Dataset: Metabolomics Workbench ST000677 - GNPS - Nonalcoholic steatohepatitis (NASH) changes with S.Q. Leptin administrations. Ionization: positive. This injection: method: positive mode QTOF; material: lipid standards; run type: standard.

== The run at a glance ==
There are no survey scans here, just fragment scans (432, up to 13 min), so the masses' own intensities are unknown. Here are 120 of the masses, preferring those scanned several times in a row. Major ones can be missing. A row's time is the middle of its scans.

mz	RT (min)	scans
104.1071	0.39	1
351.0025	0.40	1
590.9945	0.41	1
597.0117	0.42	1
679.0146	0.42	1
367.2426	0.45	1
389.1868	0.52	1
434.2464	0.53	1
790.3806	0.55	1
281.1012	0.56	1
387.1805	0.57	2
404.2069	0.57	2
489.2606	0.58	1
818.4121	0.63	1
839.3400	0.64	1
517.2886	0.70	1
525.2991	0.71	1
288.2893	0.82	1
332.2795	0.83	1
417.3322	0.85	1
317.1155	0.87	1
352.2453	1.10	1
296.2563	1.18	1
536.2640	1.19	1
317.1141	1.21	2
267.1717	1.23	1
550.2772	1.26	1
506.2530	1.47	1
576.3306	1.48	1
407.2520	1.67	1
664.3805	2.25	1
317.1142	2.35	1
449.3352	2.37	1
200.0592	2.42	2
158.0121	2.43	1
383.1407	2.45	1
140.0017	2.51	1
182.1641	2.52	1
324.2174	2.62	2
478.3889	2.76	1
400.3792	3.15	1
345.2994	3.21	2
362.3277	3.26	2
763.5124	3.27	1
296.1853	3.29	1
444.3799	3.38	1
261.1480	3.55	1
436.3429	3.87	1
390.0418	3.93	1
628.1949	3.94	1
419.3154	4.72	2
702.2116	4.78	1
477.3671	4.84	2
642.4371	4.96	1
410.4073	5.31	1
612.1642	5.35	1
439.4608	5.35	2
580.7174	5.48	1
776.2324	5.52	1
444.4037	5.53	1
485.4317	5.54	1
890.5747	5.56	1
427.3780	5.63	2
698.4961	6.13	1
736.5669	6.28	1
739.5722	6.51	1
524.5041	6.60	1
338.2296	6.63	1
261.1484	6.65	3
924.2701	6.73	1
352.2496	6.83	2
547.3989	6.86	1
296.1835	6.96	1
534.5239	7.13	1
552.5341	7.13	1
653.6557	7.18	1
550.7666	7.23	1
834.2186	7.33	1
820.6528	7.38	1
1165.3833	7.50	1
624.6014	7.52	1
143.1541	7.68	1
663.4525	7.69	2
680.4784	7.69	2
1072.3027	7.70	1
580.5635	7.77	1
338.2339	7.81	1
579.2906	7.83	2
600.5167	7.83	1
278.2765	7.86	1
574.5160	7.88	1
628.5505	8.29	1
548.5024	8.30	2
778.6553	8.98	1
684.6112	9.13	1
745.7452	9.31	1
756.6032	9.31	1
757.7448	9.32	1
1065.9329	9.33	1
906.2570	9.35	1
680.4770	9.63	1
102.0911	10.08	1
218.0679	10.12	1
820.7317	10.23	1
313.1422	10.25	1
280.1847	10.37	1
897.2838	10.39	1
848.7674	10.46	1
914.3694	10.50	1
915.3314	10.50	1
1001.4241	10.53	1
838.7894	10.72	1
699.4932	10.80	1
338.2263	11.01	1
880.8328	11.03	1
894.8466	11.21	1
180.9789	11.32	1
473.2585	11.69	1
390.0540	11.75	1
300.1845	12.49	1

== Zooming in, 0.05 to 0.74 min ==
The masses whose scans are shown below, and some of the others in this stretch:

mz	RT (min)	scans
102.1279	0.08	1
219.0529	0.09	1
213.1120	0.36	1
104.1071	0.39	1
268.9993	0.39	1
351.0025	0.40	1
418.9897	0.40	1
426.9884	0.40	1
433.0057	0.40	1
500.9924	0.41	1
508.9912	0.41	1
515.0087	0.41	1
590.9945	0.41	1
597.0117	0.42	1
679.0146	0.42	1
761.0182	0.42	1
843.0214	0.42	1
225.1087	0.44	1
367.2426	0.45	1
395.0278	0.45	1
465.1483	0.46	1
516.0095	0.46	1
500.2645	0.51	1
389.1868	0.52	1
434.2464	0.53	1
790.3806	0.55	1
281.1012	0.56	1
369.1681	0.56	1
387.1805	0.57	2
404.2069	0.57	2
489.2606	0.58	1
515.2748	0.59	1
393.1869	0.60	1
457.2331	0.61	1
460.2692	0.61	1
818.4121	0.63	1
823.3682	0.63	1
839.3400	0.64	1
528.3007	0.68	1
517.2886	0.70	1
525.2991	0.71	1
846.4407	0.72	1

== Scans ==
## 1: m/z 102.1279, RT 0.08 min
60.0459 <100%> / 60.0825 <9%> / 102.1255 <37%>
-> Ion formula probably C6H16N+.

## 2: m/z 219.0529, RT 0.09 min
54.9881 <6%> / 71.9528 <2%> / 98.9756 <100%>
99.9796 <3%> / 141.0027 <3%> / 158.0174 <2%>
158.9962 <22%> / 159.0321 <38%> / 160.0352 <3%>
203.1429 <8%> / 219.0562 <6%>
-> Reads as metal adduct ion. Estimated probability 0.60.

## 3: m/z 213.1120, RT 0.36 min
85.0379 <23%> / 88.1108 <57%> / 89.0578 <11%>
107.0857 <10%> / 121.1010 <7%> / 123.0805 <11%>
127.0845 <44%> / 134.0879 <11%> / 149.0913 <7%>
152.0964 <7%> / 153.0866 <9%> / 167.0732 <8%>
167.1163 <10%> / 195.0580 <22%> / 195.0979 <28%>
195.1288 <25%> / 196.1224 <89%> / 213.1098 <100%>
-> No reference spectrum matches. No formula scored well. By mass alone: 107.0857 C8H11+, 89.0578 C4H9O2+.

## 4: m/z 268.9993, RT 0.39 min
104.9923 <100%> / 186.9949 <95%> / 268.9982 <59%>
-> Probably not a sample metabolite as such: salt cluster ion, C6H9O6Na4+. Estimated probability 0.97.

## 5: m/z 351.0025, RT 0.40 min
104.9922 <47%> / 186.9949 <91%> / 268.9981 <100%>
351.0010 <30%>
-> Probably not a sample metabolite as such: salt cluster ion, C8H12O8Na5+. Estimated probability 0.88.

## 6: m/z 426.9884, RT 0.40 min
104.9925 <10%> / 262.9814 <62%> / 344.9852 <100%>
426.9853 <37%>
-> Reads as inorganic or metal-containing ion. Estimated probability 0.80.

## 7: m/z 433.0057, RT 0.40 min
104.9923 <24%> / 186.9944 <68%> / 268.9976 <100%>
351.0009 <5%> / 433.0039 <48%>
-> Probably not a sample metabolite as such: salt cluster ion, C10H15O10Na6+. Estimated probability 0.83.

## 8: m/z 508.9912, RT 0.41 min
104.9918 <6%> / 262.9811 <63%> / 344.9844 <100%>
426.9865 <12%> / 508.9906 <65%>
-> Reads as inorganic or metal-containing ion. Estimated probability 0.80.

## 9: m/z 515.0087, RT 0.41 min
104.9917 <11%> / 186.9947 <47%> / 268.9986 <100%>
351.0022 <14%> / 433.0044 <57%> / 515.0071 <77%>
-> Probably not a sample metabolite as such: salt cluster ion, C12H18O12Na7+. Estimated probability 0.92.

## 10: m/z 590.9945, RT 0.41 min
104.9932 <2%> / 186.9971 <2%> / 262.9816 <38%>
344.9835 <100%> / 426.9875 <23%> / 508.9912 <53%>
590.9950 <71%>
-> Reads as inorganic or metal-containing ion. Estimated probability 0.80.

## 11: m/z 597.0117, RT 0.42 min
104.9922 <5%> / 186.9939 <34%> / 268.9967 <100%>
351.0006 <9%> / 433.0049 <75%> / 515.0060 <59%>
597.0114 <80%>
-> Probably not a sample metabolite as such: salt cluster ion, C14H21O14Na8+. Estimated probability 0.87.

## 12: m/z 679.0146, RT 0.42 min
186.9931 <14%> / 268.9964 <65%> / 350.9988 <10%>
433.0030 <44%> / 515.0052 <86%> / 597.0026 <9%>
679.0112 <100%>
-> Probably not a sample metabolite as such: salt cluster ion, C16H24O16Na9+. Estimated probability 0.87.

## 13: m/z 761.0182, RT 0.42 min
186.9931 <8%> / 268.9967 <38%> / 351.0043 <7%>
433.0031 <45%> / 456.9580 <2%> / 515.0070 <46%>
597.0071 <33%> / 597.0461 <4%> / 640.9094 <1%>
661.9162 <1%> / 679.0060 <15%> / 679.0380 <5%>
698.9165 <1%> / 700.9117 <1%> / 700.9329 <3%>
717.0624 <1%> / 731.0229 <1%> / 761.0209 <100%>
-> Probably not a sample metabolite as such: salt cluster ion, C18H27O18Na10+. Estimated probability 0.86.

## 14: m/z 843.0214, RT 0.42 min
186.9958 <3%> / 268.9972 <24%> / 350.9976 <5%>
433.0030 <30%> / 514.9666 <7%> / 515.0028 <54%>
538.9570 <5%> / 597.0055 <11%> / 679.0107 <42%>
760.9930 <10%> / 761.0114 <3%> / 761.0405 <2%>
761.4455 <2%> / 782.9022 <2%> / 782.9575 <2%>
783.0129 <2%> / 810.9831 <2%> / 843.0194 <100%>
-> Probably not a sample metabolite as such: salt cluster ion, C20H30O20Na11+. Estimated probability 0.83.

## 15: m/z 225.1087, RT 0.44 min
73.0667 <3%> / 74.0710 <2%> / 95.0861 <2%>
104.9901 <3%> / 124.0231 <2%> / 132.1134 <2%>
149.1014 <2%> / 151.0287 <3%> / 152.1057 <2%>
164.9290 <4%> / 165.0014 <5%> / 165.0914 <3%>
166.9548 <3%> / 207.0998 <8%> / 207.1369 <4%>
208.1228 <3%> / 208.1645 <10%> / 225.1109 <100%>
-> Ion formula probably C10H18NaO4+. This spectrum alone may not be enough to confirm it.

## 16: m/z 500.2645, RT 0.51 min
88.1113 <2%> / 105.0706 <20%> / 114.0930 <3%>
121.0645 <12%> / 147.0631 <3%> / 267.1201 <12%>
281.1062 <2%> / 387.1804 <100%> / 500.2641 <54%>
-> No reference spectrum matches. Formula candidates: C28H38NO7+, score 0.27.

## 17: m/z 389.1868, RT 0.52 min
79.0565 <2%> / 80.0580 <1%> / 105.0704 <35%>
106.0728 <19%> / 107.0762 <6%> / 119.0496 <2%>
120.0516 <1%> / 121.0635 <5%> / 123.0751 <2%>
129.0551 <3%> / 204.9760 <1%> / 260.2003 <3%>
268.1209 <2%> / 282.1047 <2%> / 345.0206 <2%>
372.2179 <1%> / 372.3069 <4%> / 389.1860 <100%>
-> C22H27O6+; most likely C22H26O6 as [M+H]+. No structure assigned. What was isolated is the M+2 isotope of that ion. Estimated probability 0.76.

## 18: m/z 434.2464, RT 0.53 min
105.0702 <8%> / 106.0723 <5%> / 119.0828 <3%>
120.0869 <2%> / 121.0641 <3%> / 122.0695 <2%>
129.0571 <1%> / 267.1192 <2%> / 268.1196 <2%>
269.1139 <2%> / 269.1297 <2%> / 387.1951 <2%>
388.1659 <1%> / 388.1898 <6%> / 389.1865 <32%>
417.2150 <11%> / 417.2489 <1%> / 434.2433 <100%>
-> Ion formula probably C26H32N3O3+. Estimated probability 0.78.

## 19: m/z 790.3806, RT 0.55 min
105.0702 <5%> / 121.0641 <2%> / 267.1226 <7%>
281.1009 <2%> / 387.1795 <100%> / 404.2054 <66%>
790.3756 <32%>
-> C44H56NO12+; most likely C22H26O6 as [2M+NH4]+. No structure assigned. Another ion of the same compound would help confirm this. Estimated probability 0.79.

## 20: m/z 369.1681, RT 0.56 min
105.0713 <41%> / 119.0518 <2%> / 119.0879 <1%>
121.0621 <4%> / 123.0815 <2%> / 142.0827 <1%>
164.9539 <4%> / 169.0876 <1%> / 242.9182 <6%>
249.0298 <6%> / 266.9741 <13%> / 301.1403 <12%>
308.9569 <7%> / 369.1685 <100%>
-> Appears at about the same time as scan 19, and together they fit one molecule, C22H26O6, as [2M+NH4]+ there and [M+H-H2O]+ here. That would make the ion C22H25O5+.

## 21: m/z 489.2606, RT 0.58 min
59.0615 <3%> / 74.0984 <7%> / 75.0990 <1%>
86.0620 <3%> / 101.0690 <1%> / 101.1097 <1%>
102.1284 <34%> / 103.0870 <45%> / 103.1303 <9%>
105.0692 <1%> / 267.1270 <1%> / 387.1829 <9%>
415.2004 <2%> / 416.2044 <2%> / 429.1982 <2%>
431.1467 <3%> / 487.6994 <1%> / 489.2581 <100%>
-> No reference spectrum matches. No formula scored well. By mass alone: 103.0870 C4H11N2O+, 102.1284 C6H16N+, 59.0615 C2H7N2+.

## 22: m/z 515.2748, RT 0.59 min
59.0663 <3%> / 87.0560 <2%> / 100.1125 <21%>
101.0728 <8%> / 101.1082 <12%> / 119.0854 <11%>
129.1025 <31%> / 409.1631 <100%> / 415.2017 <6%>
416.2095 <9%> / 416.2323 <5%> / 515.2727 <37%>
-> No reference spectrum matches. No formula scored well. By mass alone: 101.1082 C5H13N2+, 100.1125 C6H14N+.

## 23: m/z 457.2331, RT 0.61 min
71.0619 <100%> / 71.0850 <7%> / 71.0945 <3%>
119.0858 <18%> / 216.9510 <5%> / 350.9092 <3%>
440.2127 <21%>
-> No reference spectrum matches. No formula scored well. By mass alone: 71.0850 C5H11+, 71.0619 C3H7N2+.

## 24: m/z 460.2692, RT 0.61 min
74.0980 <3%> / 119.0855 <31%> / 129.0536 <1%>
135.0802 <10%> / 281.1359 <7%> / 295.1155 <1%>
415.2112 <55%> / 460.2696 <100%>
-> Ion formula probably C26H38NO6+. Estimated probability 0.59.

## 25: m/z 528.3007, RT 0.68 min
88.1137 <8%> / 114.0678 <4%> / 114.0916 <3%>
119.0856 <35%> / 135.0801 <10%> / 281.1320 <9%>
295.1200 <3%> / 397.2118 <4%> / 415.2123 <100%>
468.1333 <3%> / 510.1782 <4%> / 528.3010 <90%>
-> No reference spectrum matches. Formula candidates: C27H46NO7S+, score 0.17. By mass alone: 119.0856 C9H11+.

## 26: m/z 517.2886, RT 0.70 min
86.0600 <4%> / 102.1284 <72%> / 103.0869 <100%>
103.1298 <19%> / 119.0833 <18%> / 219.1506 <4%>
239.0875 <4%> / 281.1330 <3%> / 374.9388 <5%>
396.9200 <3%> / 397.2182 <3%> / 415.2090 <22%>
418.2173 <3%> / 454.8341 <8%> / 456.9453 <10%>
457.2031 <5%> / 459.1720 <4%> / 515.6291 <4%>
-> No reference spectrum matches. No formula scored well. By mass alone: 103.0869 C4H11N2O+, 102.1284 C6H16N+.

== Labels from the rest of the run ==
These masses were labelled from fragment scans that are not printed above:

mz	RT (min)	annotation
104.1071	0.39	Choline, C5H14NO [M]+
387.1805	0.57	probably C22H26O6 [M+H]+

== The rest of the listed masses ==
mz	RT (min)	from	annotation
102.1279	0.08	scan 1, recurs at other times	tentatively C6H16N+ (perhaps background, or a peak's tail)
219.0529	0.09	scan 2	probably a metal adduct ion
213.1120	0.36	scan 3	no label
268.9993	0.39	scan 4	probably a salt cluster ion
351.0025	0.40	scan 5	probably a salt cluster ion
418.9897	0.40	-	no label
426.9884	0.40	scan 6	probably an inorganic or metal-containing ion
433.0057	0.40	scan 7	probably a salt cluster ion
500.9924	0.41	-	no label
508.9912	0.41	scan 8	probably an inorganic or metal-containing ion
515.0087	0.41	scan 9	probably a salt cluster ion
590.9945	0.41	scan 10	probably an inorganic or metal-containing ion
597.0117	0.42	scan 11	probably a salt cluster ion
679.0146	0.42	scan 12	probably a salt cluster ion
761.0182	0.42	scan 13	probably a salt cluster ion
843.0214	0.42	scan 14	probably a salt cluster ion
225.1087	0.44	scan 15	tentatively C10H18NaO4+
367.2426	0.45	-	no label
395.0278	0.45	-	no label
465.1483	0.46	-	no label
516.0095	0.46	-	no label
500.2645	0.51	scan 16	no label
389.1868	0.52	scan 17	perhaps an isotope peak of C22H27O6+
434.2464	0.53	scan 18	tentatively C26H32N3O3+
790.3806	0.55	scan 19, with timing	probably [2M+NH4]+ of the molecule that gives 387.1805 (C22H26O6)
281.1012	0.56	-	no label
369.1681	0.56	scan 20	tentatively C22H25O5+
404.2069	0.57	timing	probably [M+NH4]+ of the molecule that gives 387.1805 (C22H26O6)
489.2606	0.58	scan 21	no label
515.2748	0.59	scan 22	no label
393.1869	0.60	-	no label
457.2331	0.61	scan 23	no label
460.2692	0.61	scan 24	tentatively C26H38NO6+
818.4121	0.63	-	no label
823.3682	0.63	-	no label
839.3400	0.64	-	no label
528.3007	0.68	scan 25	no label
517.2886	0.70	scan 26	no label
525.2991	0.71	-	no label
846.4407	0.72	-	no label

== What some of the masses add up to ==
- At 0.57 min, 3 masses probably come from one molecule, C22H26O6: 387.1805 [M+H]+, 404.2069 [M+NH4]+ and 790.3806 [2M+NH4]+.